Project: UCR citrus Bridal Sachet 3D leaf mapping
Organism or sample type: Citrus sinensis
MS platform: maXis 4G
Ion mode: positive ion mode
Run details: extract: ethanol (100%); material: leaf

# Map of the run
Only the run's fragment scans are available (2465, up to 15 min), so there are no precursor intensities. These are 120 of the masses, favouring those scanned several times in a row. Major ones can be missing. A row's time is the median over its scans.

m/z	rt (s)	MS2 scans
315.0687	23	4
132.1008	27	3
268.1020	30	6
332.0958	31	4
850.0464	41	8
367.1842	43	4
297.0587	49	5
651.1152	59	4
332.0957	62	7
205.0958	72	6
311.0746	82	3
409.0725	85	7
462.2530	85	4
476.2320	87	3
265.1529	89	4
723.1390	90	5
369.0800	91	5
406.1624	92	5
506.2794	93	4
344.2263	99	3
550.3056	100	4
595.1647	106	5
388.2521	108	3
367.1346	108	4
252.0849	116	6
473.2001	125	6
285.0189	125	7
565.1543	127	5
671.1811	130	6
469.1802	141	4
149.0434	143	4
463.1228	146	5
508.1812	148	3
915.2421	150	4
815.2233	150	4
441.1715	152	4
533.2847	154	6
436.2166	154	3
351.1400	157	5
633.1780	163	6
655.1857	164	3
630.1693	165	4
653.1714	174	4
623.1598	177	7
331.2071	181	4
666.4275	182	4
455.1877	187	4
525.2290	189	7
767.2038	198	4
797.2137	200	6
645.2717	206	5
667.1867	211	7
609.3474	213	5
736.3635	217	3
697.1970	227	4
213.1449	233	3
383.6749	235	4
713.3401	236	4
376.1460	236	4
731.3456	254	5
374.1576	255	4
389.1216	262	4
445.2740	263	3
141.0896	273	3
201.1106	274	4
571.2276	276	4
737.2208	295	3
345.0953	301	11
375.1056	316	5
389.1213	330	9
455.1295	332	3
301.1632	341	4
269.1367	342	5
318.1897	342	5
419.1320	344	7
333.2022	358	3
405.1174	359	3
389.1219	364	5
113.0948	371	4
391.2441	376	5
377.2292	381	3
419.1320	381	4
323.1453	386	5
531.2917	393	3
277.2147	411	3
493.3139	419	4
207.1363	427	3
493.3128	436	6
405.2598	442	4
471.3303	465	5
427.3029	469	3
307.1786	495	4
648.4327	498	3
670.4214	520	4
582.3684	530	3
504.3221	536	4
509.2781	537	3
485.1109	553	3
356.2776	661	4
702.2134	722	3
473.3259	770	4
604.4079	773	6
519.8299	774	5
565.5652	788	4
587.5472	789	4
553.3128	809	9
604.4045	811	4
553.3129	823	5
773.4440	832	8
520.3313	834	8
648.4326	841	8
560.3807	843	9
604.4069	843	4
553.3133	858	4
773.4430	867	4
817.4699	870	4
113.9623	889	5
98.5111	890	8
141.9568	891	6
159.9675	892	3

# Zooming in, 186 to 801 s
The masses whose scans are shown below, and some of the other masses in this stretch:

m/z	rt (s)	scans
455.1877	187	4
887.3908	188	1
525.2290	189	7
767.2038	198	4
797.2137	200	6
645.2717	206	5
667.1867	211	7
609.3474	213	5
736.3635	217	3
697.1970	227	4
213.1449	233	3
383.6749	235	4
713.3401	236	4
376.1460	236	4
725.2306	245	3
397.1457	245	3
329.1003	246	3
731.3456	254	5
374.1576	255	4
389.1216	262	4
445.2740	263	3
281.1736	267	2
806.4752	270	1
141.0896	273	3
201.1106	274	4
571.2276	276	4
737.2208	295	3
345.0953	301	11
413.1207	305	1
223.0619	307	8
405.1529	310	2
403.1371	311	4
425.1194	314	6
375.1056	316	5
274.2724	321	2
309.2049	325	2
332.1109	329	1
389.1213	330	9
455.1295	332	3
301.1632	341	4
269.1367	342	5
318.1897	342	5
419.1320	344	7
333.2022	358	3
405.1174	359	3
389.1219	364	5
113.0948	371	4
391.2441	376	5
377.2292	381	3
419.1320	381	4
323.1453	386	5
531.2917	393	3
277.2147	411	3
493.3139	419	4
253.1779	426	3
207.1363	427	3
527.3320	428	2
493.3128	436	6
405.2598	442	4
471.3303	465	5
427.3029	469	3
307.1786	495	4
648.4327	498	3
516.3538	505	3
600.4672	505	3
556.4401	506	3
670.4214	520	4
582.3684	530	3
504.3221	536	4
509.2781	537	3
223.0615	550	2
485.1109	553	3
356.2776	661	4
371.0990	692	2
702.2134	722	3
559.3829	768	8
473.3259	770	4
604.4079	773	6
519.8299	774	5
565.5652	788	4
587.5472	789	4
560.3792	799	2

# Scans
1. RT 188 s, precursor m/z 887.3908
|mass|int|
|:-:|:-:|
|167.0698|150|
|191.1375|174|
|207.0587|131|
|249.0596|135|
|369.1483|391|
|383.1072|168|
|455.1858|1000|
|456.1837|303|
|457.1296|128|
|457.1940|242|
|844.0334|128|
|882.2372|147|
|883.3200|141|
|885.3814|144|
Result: C40H64NaO20+; most likely C20H32O10 as [2M+Na]+. No structure assigned. Another ion of the same compound would help confirm this. Estimated probability 0.92.
Annotated peaks: 167.0698 C9H11O3+; 249.0596 C9H13O8+

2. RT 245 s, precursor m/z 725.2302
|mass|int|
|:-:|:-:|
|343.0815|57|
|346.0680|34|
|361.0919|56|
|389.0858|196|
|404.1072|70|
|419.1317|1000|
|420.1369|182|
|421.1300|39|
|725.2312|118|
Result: C33H41O18+; most likely C33H40O18 as [M+H]+. No structure assigned. Estimated probability 0.96.
Chance of each structure for C33H40O18 [M+H]+: Natsudaidain 3-(4-O-3-hydroxy-3-methylglutaroylglucoside), COc1ccc(-c2oc3c(OC)c(OC)c(OC)c(OC)c3c(=O)c2OC2OC(CO)C(OC(=O)CC(C)(O)CC(=O)O)C(O)C2O)cc1OC, p=43%; COc1ccc(-c2oc3c(OC)c(OC)c(OC)c(OC)c3c(=O)c2OC2OC(COC(=O)CC(C)(O)CC(=O)O)C(O)C(O)C2O)cc1OC, p=36%; none of these, p=21%
Annotated peaks: 343.0815 C18H15O7+; 361.0919 C18H17O8+; 389.0858 C19H17O9+; 419.1317 C21H23O9+; 725.2312 precursor

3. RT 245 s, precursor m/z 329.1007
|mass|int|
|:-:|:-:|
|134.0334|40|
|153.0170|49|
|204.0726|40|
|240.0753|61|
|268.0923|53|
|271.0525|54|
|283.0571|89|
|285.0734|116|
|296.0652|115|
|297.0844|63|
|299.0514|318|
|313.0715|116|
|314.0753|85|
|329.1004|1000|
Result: C18H17O6+; most likely C18H16O6 as [M+H]+. No structure assigned. Estimated probability 0.97.
Chance of each structure for C18H16O6 [M+H]+: 2-(4-hydroxyphenyl)-6,7,8-trimethoxychromen-4-one, COc1cc2c(=O)cc(-c3ccc(O)cc3)oc2c(OC)c1OC, p=7%; 2-(2-hydroxyphenyl)-5,6,7-trimethoxychromen-4-one, COc1cc2oc(-c3ccccc3O)cc(=O)c2c(OC)c1OC, p=7%; 4'-Hydroxy-5,6,7-trimethoxyflavone, COc1cc2oc(-c3ccc(O)cc3)cc(=O)c2c(OC)c1OC, p=6%; none of these, p=80%
Annotated peaks: 153.0170 C7H5O4+; 283.0571 C16H11O5+; 285.0734 C16H13O5+; 299.0514 C16H11O6+; 313.0715 C17H13O6+; 329.1004 precursor

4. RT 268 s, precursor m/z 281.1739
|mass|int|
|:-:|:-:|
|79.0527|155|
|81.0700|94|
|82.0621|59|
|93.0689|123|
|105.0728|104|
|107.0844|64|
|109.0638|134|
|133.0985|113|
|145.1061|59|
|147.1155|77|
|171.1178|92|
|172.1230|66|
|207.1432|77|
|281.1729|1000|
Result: The ion is C16H25O4+. Estimated probability 0.96.
Annotated peaks: 79.0527 C6H7+; 81.0700 C6H9+; 93.0689 C7H9+; 107.0844 C8H11+; 109.0638 C7H9O+; 147.1155 C11H15+; 171.1178 C13H15+; 281.1729 precursor

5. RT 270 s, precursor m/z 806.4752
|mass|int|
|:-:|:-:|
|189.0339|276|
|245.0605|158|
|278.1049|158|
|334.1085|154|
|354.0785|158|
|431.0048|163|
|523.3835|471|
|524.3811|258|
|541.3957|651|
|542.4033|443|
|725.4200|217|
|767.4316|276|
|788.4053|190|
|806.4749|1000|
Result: Unknown.

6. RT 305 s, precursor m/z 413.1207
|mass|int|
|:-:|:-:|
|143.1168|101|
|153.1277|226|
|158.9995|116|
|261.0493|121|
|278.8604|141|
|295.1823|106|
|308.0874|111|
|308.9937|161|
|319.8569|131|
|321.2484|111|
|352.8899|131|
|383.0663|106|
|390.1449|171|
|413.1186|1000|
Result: Ion formula probably C20H22NaO8+. Another ion of the same compound would help confirm this.

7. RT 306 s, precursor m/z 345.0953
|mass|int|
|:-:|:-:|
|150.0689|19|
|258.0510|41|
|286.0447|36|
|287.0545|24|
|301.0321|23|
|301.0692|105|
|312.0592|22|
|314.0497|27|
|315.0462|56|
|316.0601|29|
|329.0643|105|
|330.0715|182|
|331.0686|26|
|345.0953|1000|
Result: C18H17O7+; most likely C18H16O7 as [M+H]+. No structure assigned. Estimated probability 1.00.
Chance of each structure for C18H16O7 [M+H]+: Eupatilin, COc1ccc(-c2cc(=O)c3c(O)c(OC)c(O)cc3o2)cc1OC, p=12%; Cirsilineol, COc1cc(-c2cc(=O)c3c(O)c(OC)c(OC)cc3o2)ccc1O, p=4%; none of these, p=84%
Annotated peaks: 287.0545 C15H11O6+; 301.0321 C15H9O7+; 301.0692 C16H13O6+; 315.0462 C16H11O7+; 329.0643 C17H13O7+; 345.0953 precursor

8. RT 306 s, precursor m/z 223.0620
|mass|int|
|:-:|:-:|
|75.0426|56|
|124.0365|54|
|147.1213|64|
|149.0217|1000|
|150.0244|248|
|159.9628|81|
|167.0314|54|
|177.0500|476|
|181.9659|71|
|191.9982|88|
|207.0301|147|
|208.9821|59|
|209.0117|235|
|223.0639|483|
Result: Likely calcium adduct ion: CaC10H15O3+. Estimated probability 0.80.

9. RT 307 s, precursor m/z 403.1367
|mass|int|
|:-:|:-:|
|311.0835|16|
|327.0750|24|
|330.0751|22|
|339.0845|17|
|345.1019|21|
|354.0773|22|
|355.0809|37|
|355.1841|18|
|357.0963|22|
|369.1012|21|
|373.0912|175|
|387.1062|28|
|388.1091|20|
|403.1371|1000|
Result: C21H23O8+; most likely C21H22O8 as [M+H]+. No structure assigned. Estimated probability 0.87.
Chance of each structure for C21H22O8 [M+H]+: Hexamethylquercetagetin, COc1ccc(-c2oc3cc(OC)c(OC)c(OC)c3c(=O)c2OC)cc1OC, p=24%; Nobiletin, COc1ccc(-c2cc(=O)c3c(OC)c(OC)c(OC)c(OC)c3o2)cc1OC, p=6%; none of these, p=70%
Annotated peaks: 339.0845 C19H15O6+; 355.0809 C19H15O7+; 357.0963 C19H17O7+; 373.0912 C19H17O8+; 387.1062 C20H19O8+; 403.1371 precursor

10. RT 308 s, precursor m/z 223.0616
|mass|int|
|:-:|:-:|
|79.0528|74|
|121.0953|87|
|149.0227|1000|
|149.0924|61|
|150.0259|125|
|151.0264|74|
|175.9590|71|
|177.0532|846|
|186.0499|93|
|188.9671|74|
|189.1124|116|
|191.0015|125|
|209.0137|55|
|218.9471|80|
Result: Likely calcium adduct ion: CaC10H15O3+. This scan alone may not settle the call. Estimated probability 0.77.

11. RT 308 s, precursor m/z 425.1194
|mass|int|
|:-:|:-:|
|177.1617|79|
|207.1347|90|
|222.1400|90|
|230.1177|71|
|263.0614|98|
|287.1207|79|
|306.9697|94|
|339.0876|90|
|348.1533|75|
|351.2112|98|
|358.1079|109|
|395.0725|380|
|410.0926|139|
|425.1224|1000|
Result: Comes out with scan 9, and the two masses fit one molecule, C21H22O8, as [M+H]+ there and [M+Na]+ here. The ion is then C21H22NaO8+.

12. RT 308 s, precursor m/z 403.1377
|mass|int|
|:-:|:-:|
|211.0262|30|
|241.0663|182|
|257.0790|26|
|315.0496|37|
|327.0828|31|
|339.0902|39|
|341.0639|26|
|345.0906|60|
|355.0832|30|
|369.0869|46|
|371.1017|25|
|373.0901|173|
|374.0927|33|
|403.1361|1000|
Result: C21H23O8+; most likely C21H22O8 as [M+H]+. No structure assigned.

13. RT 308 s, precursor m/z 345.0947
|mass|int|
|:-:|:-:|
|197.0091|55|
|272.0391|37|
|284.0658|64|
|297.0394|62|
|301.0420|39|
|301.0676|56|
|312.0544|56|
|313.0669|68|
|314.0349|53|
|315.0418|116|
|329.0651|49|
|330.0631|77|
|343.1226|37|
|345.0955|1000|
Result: The ion is C18H17O7+. This scan alone may not settle the call.

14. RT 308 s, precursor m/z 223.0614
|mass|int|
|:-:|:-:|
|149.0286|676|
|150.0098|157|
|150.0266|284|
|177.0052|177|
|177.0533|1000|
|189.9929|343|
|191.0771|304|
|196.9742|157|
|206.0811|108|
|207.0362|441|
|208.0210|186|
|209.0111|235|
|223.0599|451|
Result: Likely calcium adduct ion: CaC10H15O3+. This scan alone may not settle the call. Estimated probability 0.78.

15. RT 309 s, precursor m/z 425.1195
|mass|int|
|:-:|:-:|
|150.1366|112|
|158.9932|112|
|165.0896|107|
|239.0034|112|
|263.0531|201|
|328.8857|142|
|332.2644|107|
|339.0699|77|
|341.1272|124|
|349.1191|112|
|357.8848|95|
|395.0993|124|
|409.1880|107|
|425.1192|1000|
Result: Comes out with scan 9, and together they fit one molecule, C21H22O8, as [M+H]+ there and [M+Na]+ here. So this ion is probably C21H22NaO8+.

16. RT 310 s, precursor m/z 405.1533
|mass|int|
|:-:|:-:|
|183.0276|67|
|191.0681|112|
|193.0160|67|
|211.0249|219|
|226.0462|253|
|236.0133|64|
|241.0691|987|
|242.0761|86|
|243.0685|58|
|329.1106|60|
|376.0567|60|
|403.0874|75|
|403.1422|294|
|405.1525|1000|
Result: Ion formula probably C21H25O8+. Estimated probability 0.58.
Chance of each structure for C21H24O8 [M+H]+: COc1ccc(C=CC(=O)c2c(O)c(OC)c(OC)c(OC)c2OC)c(OC)c1, p=18%; COc1ccc(OC)c(C=CC(=O)c2c(O)c(OC)c(OC)c(OC)c2OC)c1, p=5%; COc1ccc(C=CC(=O)c2c(O)c(OC)c(OC)c(OC)c2OC)cc1OC, p=5%; COc1c(C)cc(C2CC(=O)c3c(OC)c(OC)c(OC)c(OC)c3O2)cc1O, p=5%; none of these, p=67%
Annotated peaks: 183.0276 C8H7O5+; 191.0681 C11H11O3+; 211.0249 C9H7O6+; 241.0691 C11H13O6+; 405.1525 precursor

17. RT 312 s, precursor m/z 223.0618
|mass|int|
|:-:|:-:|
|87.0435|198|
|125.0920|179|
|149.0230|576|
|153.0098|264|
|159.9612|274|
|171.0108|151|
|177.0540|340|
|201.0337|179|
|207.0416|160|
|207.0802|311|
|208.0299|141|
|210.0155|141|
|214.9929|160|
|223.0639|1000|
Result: Likely calcium adduct ion: CaC10H15O3+. This scan alone may not settle the call. Estimated probability 0.78.

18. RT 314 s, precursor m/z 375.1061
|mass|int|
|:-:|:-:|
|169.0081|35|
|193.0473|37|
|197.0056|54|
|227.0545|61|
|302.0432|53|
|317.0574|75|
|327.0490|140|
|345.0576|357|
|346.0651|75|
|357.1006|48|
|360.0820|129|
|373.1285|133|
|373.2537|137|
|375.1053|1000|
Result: C19H19O8+; most likely C19H18O8 as [M+H]+. No structure assigned. Estimated probability 0.94.
Chance of each structure for C19H18O8 [M+H]+: COc1ccc(O)cc1-c1cc(=O)c2c(O)c(OC)c(OC)c(OC)c2o1, p=11%; Gardenin D, COc1ccc(-c2cc(=O)c3c(O)c(OC)c(OC)c(OC)c3o2)cc1O, p=9%; 8-Methoxycirsilineol, COc1cc(-c2cc(=O)c3c(O)c(OC)c(OC)c(OC)c3o2)ccc1O, p=6%; none of these, p=74%
Annotated peaks: 193.0473 C10H9O4+; 197.0056 C8H5O6+; 227.0545 C10H11O6+; 327.0490 C17H11O7+; 345.0576 C17H13O8+; 375.1053 precursor

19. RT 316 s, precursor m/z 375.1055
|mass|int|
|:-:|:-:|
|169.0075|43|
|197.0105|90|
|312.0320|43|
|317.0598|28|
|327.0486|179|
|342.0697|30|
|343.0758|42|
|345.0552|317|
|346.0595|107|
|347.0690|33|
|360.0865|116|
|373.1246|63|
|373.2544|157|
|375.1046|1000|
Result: The ion is C19H19O8+. This scan alone may not settle the call.

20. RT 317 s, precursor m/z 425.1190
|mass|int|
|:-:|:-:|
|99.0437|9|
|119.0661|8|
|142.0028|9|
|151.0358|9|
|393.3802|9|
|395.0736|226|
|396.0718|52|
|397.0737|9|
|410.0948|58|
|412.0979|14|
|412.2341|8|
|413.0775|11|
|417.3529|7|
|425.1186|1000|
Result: Comes out with scan 9, and together they fit one molecule, C21H22O8, as [M+H]+ there and [M+Na]+ here. So this ion is probably C21H22NaO8+.
Annotated peaks: 395.0736 C19H16NaO8+; 425.1186 precursor

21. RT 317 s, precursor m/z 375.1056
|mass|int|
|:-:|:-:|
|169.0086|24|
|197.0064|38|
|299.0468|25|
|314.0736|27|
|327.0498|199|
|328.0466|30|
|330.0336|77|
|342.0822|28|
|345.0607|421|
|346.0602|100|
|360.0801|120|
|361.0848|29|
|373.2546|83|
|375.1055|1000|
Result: C19H19O8+; most likely C19H18O8 as [M+H]+. No structure assigned. Estimated probability 0.96.
Chance of each structure for C19H18O8 [M+H]+: COc1ccc(O)cc1-c1cc(=O)c2c(O)c(OC)c(OC)c(OC)c2o1, p=11%; Gardenin D, COc1ccc(-c2cc(=O)c3c(O)c(OC)c(OC)c(OC)c3o2)cc1O, p=9%; 8-Methoxycirsilineol, COc1cc(-c2cc(=O)c3c(O)c(OC)c(OC)c(OC)c3o2)ccc1O, p=6%; none of these, p=74%
Annotated peaks: 197.0064 C8H5O6+; 327.0498 C17H11O7+; 345.0607 C17H13O8+; 375.1055 precursor

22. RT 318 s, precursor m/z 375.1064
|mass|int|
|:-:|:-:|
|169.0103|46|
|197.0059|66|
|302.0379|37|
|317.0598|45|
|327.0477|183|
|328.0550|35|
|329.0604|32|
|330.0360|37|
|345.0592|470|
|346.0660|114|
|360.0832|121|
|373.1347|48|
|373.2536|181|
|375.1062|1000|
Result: C19H19O8+; most likely C19H18O8 as [M+H]+. No structure assigned. Estimated probability 0.97.
Chance of each structure for C19H18O8 [M+H]+: COc1ccc(O)cc1-c1cc(=O)c2c(O)c(OC)c(OC)c(OC)c2o1, p=11%; Gardenin D, COc1ccc(-c2cc(=O)c3c(O)c(OC)c(OC)c(OC)c3o2)cc1O, p=9%; 8-Methoxycirsilineol, COc1cc(-c2cc(=O)c3c(O)c(OC)c(OC)c(OC)c3o2)ccc1O, p=6%; none of these, p=74%
Annotated peaks: 197.0059 C8H5O6+; 327.0477 C17H11O7+; 345.0592 C17H13O8+; 375.1062 precursor

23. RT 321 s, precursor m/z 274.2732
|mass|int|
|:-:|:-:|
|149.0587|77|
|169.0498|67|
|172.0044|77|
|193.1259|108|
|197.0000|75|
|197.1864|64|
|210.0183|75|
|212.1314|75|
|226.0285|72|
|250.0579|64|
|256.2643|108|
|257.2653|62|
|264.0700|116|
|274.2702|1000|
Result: Ion formula probably C16H36NO2+. This scan alone may not settle the call.

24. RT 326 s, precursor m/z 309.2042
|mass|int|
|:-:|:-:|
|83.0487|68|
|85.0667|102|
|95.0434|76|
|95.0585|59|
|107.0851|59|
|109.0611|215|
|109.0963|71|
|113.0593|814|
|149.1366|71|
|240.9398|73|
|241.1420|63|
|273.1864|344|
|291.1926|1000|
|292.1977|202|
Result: Ion formula probably C18H29O4+. This scan alone may not settle the call. Estimated probability 0.88.
Annotated peaks: 83.0487 C5H7O+; 107.0851 C8H11+; 113.0593 C6H9O2+; 241.1420 C13H21O4+; 273.1864 C18H25O2+; 291.1926 C18H27O3+

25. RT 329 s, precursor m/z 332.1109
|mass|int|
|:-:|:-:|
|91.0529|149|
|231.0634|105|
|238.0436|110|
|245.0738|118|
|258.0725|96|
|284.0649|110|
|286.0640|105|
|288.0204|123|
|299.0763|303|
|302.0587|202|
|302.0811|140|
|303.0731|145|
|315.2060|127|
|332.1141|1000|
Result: Ion formula probably C17H18NO6+. This scan alone may not settle the call.

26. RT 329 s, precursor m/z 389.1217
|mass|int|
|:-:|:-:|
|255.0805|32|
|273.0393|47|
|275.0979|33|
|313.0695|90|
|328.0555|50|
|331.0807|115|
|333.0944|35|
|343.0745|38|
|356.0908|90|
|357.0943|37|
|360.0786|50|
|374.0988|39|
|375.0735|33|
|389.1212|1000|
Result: Ion formula probably C20H21O8+.

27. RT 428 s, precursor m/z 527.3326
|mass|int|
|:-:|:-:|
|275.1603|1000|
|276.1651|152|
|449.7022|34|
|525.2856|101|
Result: The ion is C30H48NaO6+. Estimated probability 0.95.
Annotated peaks: 275.1603 C15H24NaO3+

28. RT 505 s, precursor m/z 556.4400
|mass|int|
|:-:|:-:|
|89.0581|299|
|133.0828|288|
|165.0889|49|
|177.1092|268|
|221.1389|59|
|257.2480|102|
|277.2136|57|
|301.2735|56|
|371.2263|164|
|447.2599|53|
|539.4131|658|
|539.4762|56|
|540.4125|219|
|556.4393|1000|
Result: The ion is C28H62NO9+. Estimated probability 1.00.
Annotated peaks: 89.0581 C4H9O2+; 165.0889 C10H13O2+; 221.1389 C10H21O5+; 257.2480 C16H33O2+; 277.2136 C18H29O2+; 301.2735 C18H37O3+; 371.2263 C16H35O9+; 539.4131 C28H59O9+; 540.4125 C27H58NO9+; 556.4393 precursor

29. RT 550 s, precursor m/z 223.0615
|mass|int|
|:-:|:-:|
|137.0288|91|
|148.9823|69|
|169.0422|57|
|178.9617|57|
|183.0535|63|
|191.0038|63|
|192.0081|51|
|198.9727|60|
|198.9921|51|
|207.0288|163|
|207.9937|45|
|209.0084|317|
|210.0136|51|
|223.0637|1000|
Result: Likely siloxane background ion. This scan alone may not settle the call. Estimated probability 0.92.

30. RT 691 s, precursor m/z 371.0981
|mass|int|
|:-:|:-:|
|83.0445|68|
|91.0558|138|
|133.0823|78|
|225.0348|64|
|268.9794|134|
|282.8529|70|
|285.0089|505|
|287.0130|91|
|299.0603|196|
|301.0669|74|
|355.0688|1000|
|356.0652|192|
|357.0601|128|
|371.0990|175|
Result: Likely siloxane background ion. Estimated probability 0.95.

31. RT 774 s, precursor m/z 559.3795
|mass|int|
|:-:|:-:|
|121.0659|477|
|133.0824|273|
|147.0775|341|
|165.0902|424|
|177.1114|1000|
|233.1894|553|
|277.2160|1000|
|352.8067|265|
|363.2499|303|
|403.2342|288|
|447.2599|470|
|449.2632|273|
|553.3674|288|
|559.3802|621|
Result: Ion formula probably C30H55O9+. This scan alone may not settle the call.

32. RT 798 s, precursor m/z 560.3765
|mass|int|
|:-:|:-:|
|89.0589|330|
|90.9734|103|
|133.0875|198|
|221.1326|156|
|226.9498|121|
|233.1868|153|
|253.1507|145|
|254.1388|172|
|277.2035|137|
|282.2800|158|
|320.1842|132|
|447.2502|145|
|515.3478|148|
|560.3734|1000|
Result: Ion formula probably C29H54NO9+. This spectrum alone may not be enough to confirm it.

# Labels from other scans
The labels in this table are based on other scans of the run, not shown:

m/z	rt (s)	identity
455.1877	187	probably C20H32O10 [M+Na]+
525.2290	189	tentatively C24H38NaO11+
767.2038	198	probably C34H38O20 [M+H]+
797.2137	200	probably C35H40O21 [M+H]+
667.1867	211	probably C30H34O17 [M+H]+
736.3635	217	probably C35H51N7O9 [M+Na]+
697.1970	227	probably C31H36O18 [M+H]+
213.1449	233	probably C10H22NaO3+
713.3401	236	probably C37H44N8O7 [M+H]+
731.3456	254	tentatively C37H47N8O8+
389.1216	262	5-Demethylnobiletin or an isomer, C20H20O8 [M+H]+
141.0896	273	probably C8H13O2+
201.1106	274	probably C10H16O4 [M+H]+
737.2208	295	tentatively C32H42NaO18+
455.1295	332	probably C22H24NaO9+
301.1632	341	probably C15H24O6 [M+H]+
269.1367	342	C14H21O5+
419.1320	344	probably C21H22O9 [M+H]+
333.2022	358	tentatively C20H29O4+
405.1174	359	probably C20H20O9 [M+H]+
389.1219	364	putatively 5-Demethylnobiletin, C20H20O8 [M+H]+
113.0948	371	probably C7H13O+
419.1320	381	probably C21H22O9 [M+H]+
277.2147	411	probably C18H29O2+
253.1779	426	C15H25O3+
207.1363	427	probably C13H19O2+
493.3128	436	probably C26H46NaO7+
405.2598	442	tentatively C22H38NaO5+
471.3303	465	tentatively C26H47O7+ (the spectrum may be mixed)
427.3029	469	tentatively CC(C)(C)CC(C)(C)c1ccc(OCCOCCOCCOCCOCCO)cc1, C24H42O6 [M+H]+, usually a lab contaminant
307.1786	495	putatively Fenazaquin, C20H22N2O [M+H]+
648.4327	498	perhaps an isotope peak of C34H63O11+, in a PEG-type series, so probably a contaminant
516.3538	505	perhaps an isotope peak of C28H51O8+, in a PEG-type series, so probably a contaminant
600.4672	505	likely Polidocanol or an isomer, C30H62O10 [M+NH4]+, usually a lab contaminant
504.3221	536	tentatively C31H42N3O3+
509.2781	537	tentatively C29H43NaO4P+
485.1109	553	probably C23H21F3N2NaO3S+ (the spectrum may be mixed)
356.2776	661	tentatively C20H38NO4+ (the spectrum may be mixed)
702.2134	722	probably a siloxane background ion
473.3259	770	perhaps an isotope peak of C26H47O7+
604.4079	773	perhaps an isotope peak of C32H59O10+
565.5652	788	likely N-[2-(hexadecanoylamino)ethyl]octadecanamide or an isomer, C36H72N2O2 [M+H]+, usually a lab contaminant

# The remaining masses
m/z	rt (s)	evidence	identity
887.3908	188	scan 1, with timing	probably [2M+Na]+ of the molecule that gives 455.1877 (C20H32O10)
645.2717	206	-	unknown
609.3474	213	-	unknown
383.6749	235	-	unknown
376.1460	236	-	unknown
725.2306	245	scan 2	probably C33H40O18 [M+H]+
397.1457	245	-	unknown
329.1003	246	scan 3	probably C18H16O6 [M+H]+
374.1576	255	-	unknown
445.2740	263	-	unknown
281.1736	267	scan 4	C16H25O4+
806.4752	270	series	probably an ethoxylated polymer, one of a series 44.026 Da apart in neutral mass
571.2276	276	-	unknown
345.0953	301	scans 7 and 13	probably C18H16O7 [M+H]+
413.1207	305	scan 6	tentatively C20H22NaO8+
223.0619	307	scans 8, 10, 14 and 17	probably a calcium adduct ion
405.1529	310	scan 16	tentatively C21H25O8+
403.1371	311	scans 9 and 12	probably C21H22O8 [M+H]+
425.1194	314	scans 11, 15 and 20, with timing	probably [M+Na]+ of the molecule that gives 403.1371 (C21H22O8)
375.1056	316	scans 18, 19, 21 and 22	probably C19H18O8 [M+H]+
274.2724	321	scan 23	tentatively C16H36NO2+
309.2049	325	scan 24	tentatively C18H29O4+
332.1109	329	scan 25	tentatively C17H18NO6+
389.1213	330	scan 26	tentatively C20H21O8+
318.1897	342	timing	probably [M+NH4]+ of the molecule that gives 301.1632 (C15H24O6)
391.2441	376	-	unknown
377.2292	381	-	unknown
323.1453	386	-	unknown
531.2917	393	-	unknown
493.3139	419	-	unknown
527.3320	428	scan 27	C30H48NaO6+
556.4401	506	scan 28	C28H62NO9+, in a PEG-type series, so probably a contaminant
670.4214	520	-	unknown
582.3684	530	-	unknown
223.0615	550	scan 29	probably a siloxane background ion
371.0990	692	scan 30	probably a siloxane background ion
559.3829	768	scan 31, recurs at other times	tentatively C30H55O9+ (perhaps background, or a peak's tail)
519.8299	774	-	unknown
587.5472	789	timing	probably [M+Na]+ of the molecule that gives 565.5652 (likely N-[2-(hexadecanoylamino)ethyl]octadecanamide or an isomer), usually a lab contaminant
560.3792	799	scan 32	tentatively C29H54NO9+

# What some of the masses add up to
- At 187 s, 2 masses probably come from one molecule, C20H32O10: 455.1877 [M+Na]+ and 887.3908 [2M+Na]+.
- At 311 s, 2 masses probably come from one molecule, C21H22O8: 403.1371 [M+H]+ and 425.1194 [M+Na]+.
- At 341 s, 2 masses probably come from one molecule, C15H24O6: 301.1632 [M+H]+ and 318.1897 [M+NH4]+.
- At 788 s, 2 masses probably come from one molecule, likely N-[2-(hexadecanoylamino)ethyl]octadecanamide or an isomer (C36H72N2O2), usually a lab contaminant: 565.5652 [M+H]+ and 587.5472 [M+Na]+.